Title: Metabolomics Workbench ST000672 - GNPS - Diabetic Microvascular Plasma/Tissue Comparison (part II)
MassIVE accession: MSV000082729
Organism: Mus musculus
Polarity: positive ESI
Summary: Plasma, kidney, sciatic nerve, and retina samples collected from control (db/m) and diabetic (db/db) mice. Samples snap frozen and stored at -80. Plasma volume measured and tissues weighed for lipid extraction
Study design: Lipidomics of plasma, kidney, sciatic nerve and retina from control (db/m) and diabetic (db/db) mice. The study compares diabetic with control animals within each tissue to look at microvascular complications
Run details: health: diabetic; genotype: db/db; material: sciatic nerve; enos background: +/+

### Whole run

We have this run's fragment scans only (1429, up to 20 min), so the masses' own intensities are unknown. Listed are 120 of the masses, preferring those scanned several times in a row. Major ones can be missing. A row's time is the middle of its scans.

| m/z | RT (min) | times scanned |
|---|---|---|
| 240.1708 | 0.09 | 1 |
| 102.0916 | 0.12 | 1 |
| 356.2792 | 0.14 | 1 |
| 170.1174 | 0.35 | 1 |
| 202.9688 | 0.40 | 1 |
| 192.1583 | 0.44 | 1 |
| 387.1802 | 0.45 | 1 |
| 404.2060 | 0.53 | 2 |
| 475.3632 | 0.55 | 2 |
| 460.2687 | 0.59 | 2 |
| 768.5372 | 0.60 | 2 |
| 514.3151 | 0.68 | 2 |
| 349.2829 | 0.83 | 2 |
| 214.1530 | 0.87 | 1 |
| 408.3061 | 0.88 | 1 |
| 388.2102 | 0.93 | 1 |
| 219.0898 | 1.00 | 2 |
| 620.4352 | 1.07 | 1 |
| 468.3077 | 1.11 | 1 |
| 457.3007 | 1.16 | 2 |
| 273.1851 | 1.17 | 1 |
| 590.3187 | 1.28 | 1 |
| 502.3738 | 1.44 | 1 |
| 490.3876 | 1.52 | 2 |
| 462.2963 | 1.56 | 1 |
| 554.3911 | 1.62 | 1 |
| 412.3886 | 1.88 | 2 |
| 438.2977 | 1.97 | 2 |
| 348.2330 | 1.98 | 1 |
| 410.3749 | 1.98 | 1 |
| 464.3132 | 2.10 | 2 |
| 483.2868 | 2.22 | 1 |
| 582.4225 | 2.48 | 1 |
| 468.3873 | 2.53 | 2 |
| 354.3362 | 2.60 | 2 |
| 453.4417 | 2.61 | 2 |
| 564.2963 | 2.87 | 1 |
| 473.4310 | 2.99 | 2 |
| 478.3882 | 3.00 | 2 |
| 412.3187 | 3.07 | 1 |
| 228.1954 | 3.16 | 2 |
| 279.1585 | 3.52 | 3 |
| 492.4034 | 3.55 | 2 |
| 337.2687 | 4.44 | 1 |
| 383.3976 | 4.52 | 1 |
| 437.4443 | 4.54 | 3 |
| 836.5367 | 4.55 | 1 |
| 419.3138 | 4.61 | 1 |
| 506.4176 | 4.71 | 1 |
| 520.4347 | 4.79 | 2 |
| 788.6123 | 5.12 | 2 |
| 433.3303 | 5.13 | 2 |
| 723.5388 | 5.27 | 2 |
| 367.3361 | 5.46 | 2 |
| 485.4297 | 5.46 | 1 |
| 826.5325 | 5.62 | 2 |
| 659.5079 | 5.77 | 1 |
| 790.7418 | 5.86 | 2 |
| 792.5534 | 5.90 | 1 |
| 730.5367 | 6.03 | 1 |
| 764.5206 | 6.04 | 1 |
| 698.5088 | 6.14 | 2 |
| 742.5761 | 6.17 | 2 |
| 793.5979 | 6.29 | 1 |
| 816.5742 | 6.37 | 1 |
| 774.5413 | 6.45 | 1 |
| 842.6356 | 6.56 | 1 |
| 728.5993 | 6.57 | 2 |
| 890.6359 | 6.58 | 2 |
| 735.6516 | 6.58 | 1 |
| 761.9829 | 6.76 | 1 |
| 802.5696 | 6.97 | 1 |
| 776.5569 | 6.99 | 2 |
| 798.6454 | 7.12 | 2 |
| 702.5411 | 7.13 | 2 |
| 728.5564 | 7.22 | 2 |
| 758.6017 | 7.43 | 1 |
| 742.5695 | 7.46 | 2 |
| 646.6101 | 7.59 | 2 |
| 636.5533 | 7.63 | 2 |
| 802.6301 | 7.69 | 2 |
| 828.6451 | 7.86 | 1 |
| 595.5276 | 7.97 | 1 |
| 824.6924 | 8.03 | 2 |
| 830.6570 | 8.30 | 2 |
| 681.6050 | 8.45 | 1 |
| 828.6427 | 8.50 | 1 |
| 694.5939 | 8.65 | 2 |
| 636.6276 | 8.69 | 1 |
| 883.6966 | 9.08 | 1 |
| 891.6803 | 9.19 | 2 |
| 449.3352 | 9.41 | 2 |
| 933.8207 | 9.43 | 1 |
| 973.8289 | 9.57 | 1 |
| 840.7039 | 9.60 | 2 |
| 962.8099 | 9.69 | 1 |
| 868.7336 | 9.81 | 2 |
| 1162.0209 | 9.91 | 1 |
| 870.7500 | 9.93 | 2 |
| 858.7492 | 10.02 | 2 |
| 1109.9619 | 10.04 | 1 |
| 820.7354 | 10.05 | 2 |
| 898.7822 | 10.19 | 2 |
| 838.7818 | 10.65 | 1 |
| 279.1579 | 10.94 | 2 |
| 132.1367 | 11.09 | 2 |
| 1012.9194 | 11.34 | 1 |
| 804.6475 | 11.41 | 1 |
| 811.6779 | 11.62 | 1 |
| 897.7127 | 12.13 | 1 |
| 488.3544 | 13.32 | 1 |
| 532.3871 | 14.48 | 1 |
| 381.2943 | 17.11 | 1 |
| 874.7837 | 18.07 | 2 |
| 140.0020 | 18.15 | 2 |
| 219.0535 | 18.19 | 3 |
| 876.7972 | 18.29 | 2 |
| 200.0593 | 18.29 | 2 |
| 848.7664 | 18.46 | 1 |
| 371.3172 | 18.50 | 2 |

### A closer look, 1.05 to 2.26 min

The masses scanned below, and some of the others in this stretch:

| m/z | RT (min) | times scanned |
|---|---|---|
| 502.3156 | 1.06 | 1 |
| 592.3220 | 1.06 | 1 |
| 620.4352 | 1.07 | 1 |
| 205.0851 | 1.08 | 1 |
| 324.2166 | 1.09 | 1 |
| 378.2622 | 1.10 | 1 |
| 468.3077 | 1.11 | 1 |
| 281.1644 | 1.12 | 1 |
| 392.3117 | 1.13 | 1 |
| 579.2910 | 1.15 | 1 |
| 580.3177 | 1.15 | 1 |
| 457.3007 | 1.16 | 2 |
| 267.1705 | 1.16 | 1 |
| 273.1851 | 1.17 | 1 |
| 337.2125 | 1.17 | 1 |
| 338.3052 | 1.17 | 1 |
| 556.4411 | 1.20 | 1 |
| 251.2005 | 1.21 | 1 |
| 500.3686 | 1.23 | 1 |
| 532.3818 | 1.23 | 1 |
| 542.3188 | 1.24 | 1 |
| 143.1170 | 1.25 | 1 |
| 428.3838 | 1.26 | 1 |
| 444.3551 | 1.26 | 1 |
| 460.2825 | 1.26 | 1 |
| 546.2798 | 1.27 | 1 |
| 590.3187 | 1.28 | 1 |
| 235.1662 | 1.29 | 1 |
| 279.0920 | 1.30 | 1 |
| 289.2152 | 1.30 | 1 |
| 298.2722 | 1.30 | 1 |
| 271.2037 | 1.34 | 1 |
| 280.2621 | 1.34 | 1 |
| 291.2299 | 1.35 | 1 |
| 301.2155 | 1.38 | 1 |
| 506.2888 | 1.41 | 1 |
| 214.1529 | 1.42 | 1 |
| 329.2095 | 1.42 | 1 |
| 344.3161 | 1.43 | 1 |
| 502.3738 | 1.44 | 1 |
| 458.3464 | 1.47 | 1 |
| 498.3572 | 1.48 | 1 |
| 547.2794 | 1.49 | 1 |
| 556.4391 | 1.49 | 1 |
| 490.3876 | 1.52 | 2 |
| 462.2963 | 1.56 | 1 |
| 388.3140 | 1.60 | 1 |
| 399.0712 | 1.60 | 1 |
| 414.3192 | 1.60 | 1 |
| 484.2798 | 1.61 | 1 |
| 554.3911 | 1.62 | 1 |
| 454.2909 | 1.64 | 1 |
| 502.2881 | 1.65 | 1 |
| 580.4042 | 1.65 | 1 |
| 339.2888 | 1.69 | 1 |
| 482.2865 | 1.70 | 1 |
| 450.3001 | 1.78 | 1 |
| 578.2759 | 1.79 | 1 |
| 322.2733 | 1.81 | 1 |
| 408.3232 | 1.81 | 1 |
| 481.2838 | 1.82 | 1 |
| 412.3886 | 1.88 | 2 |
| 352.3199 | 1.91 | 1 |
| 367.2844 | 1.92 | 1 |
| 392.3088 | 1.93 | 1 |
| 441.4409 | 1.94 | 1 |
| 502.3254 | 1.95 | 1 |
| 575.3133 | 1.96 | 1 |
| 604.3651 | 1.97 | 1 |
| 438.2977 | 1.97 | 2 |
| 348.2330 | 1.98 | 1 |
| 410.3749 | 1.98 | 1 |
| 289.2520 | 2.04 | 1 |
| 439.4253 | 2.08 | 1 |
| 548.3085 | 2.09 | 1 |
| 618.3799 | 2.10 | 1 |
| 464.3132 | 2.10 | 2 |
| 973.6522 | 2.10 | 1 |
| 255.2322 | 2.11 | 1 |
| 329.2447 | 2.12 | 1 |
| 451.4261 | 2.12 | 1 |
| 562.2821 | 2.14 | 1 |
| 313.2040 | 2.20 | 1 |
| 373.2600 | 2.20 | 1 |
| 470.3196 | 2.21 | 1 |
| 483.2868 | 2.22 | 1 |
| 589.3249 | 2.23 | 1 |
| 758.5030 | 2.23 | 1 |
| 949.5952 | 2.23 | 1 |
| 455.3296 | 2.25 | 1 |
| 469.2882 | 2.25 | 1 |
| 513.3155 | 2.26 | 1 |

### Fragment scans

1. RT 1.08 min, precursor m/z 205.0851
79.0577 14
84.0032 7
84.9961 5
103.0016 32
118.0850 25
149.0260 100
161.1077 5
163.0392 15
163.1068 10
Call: Best ion formula, uncertain: C12H13O3+. Much of the strong signal is not assigned to this ion.

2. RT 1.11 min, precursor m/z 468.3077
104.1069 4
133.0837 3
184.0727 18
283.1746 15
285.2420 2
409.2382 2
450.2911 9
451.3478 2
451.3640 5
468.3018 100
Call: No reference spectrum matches. No confident formula. Losses from the precursor: C3H9N to 409.2382. Small ions: 104.1069 C5H14NO+. Commonly read as 104.1069 (choline), though other structures fit.

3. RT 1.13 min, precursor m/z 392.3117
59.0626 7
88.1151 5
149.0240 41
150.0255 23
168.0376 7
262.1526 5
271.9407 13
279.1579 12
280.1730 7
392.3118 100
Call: Ion formula C22H43NNaO3+; adduct and structure open. Another ion of the same compound would help confirm this.

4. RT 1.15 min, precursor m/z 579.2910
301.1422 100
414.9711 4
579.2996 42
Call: Best ion formula, uncertain: C32H44NaO8+. Estimated probability 0.61.

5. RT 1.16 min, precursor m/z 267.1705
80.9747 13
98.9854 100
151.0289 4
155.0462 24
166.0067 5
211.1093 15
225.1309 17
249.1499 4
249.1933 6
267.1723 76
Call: Ion formula C12H28O4P+; adduct and structure open. A better scan would help confirm this.

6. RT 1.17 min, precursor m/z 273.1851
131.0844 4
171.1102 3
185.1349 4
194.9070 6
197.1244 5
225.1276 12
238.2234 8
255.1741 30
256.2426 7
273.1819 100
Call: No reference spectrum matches. Candidate ion formulas, none certain: C18H25O2+, score 0.75. The first would be C18H24O2 as [M+H]+. Under C18H25O2+: fragments: 255.1741 C18H23O+, 225.1276 C16H17O+, 131.0844 C10H11+.

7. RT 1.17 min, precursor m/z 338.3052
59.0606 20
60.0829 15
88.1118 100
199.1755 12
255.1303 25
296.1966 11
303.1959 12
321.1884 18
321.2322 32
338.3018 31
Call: Best ion formula, uncertain: C21H40NO2+.

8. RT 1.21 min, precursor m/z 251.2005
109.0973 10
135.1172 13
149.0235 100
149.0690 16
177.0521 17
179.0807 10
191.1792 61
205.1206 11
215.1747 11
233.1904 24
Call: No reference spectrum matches. No confident formula. Losses from the precursor: H2O to 233.1904, C2H4O2 to 191.1792. Small ions: 135.1172 C10H15+.

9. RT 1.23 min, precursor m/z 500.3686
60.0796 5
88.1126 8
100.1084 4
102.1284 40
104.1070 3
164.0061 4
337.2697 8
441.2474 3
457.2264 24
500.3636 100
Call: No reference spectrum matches. No confident formula. Small ions: 104.1070 C5H14NO+, 102.1284 C6H16N+, 88.1126 C5H14N+, 60.0796 C3H10N+.

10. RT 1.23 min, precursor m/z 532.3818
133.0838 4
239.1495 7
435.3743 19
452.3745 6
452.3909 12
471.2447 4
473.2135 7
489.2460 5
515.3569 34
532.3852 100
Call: Ion formula C28H54NO8+; adduct and structure open. A better scan would help confirm this.

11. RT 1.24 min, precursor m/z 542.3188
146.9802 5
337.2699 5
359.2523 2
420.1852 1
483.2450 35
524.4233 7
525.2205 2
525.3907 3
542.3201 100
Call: C26H50NNaO7P+; most likely C26H50NO7P as [M+Na]+. No structure assigned. Estimated probability 0.92.
Fragment ions:
  337.2699 C19H38NaO3+
  483.2450 C23H41NaO7P+ (loss of C3H9N)
  542.3201 precursor

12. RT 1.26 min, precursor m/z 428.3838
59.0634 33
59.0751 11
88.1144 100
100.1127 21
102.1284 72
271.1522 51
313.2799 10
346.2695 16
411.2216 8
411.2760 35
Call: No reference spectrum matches. No confident formula. Small ions: 102.1284 C6H16N+, 100.1127 C6H14N+.

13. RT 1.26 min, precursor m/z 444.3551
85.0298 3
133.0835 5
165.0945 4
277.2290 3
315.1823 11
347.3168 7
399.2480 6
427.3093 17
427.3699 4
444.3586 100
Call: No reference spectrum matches. No confident formula.

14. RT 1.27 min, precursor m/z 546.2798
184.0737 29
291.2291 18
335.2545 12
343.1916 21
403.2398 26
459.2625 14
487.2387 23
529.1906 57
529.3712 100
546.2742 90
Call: Best ion formula, uncertain: C24H46NNaO9P+. A better scan would help confirm this.

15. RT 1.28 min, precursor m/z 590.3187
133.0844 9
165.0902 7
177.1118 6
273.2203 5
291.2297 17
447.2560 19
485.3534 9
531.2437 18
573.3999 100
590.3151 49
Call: Best ion formula, uncertain: C30H50NNaO7P+. A better scan would help confirm this.

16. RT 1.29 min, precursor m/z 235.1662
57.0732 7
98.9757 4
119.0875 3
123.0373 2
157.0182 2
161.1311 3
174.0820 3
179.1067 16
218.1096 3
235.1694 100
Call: C15H23O2+; most likely C15H22O2 as [M+H]+. No structure assigned.

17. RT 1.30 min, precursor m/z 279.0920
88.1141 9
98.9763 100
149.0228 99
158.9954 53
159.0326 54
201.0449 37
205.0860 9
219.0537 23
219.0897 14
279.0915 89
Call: Ion formula C18H16OP+; adduct and structure open. Much of the strong signal is not assigned to this ion.

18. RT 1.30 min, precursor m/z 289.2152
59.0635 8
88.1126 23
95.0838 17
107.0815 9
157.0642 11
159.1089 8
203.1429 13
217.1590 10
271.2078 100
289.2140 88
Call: Ion formula C19H29O2+; adduct and structure open. A better scan would help confirm this.

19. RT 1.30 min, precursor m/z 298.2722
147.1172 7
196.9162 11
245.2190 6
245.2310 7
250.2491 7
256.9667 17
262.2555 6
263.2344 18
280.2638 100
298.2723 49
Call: Ion formula C18H36NO2+; adduct and structure open. A better scan would help confirm this. Estimated probability 0.94.
Fragment ions:
  147.1172 C11H15+
  280.2638 C18H34NO+ (loss of H2O)
  298.2723 precursor

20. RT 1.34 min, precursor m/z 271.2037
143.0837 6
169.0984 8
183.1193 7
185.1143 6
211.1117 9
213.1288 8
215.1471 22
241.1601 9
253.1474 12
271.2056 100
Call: Best ion formula, uncertain: C19H27O+. A better scan would help confirm this.

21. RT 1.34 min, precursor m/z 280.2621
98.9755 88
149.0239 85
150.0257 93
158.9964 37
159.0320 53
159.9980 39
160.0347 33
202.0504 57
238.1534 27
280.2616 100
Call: Best ion formula, uncertain: C18H34NO+. A better scan would help confirm this. Much of the strong signal is not assigned to this ion.

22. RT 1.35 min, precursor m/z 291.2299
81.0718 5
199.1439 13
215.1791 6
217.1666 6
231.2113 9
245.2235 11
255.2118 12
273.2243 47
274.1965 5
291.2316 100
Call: Ion formula C19H31O2+; adduct and structure open.

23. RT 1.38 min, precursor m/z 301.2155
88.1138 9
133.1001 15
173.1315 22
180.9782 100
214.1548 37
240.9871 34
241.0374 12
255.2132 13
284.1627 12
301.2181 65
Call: Best ion formula, uncertain: C20H29O2+.

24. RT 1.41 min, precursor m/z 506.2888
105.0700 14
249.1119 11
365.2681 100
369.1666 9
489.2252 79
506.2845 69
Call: Best ion formula, uncertain: C24H45NO8P+. Estimated probability 0.69.
Fragment ions:
  105.0700 C8H9+
  249.1119 C14H17O4+
  365.2681 C22H37O4+
  369.1666 C15H30O8P+
  506.2845 precursor

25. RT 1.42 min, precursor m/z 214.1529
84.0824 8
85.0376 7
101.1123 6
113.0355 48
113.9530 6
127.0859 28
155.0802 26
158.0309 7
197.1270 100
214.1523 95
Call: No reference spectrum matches. Candidate ion formulas, none certain: C10H20N3O2+, score 0.30; C8H21N3NaO2+, score 0.12. Losses from the precursor: NH3 to 197.1270, C3H9N to 155.0802.

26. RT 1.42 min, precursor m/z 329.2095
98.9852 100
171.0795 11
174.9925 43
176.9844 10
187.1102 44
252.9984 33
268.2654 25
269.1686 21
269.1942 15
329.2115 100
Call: Best ion formula, uncertain: C21H29O3+. The call may need more than this one scan.

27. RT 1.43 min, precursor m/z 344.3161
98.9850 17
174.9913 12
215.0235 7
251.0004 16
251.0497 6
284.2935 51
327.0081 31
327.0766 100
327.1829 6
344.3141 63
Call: C20H42NO3+; most likely C20H41NO3 as [M+H]+. No structure assigned. Much of the strong signal is not assigned to this ion.

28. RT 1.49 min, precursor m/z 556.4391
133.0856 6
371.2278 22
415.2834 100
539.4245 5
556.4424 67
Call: Best ion formula, uncertain: C28H62NO9+. A better scan would help confirm this.

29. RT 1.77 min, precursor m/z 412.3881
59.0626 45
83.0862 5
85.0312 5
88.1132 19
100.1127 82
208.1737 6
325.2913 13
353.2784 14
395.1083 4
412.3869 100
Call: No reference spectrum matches. No confident formula. Small ions: 100.1127 C6H14N+, 88.1132 C5H14N+, 83.0862 C6H11+.

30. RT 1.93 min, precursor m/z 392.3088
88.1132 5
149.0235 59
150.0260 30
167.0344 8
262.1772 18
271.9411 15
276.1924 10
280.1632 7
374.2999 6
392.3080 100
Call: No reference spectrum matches. No confident formula. Losses from the precursor: H2O to 374.2999. Small ions: 88.1132 C5H14N+.

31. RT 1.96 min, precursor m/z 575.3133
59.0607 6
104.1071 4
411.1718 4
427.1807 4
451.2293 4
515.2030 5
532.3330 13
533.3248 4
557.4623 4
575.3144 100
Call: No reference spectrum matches. No confident formula. Small ions: 104.1071 C5H14NO+, 59.0607 C2H7N2+. Commonly read as 104.1071 (choline), though other structures fit.

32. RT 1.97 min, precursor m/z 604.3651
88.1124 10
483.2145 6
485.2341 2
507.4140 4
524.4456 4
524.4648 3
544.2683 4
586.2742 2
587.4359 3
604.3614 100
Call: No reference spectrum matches. No confident formula. Small ions: 88.1124 C5H14N+.

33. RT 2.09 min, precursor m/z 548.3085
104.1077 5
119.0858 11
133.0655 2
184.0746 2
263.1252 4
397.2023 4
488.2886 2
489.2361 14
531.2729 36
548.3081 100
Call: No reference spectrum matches. No confident formula. Losses from the precursor: C3H9N to 489.2361. Small ions: 119.0858 C9H11+, 104.1077 C5H14NO+.

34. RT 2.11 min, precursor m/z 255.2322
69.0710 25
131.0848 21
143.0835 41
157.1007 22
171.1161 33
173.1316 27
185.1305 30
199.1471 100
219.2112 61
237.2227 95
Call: Best ion formula, uncertain: C16H31O2+.

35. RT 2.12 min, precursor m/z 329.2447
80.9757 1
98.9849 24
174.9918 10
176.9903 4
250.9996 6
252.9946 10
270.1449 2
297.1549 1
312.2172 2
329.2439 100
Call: Best ion formula, uncertain: C20H34NaO2+. Another ion of the same compound would help confirm this.

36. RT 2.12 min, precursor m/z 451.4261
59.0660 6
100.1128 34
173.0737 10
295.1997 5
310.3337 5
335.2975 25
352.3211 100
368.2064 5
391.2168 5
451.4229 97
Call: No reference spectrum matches. Candidate ion formulas, none certain: C28H55N2O2+, score 0.12. Small ions: 100.1128 C6H14N+.

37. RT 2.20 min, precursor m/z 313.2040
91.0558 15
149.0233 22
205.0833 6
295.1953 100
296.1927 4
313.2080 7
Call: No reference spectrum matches. Candidate ion formulas, none certain: C16H30N2O2P+, score 0.27. Losses from the precursor: H2O to 295.1953.

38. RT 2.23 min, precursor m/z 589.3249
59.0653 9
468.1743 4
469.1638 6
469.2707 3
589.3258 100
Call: Best ion formula, uncertain: C35H45N2O6+. Another ion of the same compound would help confirm this.

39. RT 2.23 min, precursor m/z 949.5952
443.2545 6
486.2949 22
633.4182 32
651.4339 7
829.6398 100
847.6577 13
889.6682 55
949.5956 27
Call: Probably LPE O-18:2, C23H46NO6P, as [2M+Na]+. Another ion of the same compound would help confirm this. Estimated probability 0.89.

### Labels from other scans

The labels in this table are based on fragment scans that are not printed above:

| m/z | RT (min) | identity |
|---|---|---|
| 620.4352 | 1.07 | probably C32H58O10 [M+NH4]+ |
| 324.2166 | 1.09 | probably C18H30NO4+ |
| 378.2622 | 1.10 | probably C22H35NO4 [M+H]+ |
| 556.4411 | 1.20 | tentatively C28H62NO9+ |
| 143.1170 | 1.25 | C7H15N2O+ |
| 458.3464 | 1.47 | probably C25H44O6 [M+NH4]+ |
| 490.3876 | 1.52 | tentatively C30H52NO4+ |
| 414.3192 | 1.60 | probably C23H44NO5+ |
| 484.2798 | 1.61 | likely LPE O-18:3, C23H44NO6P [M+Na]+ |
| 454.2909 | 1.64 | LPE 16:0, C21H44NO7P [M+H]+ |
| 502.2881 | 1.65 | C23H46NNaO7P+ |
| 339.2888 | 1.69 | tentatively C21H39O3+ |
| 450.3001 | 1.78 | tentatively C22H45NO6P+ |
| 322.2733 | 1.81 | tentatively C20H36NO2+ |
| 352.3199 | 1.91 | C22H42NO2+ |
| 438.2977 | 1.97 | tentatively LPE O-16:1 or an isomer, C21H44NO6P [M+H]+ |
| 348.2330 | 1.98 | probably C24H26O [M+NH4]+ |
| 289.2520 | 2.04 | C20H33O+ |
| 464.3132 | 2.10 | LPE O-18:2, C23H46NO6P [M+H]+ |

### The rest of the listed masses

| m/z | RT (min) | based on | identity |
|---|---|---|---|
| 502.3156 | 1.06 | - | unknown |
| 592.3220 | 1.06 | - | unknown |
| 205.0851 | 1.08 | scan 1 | tentatively C12H13O3+ (the spectrum may be mixed) |
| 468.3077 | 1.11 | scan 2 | unknown |
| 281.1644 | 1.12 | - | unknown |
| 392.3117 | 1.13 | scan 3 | probably C22H43NNaO3+ |
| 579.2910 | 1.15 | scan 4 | tentatively C32H44NaO8+ |
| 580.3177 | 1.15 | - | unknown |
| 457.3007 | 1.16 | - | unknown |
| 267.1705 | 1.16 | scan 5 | probably C12H28O4P+ |
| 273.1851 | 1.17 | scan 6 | unknown |
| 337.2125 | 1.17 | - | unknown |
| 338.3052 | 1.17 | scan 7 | tentatively C21H40NO2+ |
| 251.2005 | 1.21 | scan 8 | unknown |
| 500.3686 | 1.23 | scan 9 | unknown |
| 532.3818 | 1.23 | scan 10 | probably C28H54NO8+ |
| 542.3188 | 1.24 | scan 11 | probably C26H50NO7P [M+Na]+ |
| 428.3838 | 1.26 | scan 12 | unknown |
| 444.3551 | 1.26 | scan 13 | unknown |
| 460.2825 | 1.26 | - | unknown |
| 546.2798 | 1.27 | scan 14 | tentatively C24H46NNaO9P+ |
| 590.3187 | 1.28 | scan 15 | tentatively C30H50NNaO7P+ |
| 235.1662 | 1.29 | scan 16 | probably C15H22O2 [M+H]+ |
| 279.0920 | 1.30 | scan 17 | probably C18H16OP+ (the spectrum may be mixed) |
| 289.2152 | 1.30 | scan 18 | probably C19H29O2+ |
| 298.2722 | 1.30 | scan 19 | probably C18H36NO2+ |
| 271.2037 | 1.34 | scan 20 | tentatively C19H27O+ |
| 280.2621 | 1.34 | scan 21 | tentatively C18H34NO+ (the spectrum may be mixed) |
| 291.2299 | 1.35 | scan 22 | probably C19H31O2+ |
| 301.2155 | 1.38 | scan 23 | tentatively C20H29O2+ |
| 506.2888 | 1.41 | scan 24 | tentatively C24H45NO8P+ |
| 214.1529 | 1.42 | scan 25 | unknown |
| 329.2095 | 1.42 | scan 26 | tentatively C21H29O3+ |
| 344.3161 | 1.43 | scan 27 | probably C20H41NO3 [M+H]+ (the spectrum may be mixed) |
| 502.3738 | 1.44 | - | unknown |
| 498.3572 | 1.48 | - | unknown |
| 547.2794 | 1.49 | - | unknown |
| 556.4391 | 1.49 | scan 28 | tentatively C28H62NO9+ |
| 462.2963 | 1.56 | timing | probably [M+H]+ of the molecule that gives 484.2798 (likely LPE O-18:3) |
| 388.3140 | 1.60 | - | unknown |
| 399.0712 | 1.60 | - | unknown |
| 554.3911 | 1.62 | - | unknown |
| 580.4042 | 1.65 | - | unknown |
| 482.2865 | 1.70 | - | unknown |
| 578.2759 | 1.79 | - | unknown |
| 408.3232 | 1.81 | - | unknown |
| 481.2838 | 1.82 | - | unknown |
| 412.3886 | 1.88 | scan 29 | unknown |
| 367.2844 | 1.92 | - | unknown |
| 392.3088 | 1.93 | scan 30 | unknown |
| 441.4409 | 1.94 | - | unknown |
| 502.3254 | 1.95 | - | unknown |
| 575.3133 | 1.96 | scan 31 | unknown |
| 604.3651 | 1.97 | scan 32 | unknown |
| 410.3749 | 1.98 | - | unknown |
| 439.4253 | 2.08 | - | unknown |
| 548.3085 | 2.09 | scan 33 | unknown |
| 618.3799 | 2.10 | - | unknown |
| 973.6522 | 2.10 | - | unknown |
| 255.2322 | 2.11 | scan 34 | tentatively C16H31O2+ |
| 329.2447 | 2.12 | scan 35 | tentatively C20H34NaO2+ |
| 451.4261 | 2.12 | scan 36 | unknown |
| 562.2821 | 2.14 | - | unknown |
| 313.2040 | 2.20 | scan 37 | unknown |
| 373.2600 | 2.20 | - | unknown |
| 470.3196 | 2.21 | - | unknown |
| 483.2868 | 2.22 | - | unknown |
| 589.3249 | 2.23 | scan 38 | tentatively C35H45N2O6+ |
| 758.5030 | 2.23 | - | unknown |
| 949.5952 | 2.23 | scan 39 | likely LPE O-18:2, C23H46NO6P [2M+Na]+ |
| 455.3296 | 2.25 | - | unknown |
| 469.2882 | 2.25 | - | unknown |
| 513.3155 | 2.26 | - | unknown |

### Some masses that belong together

- At 1.61 min, 2 masses probably come from one molecule, likely LPE O-18:3 (C23H44NO6P): 484.2798 [M+Na]+ and 462.2963 [M+H]+.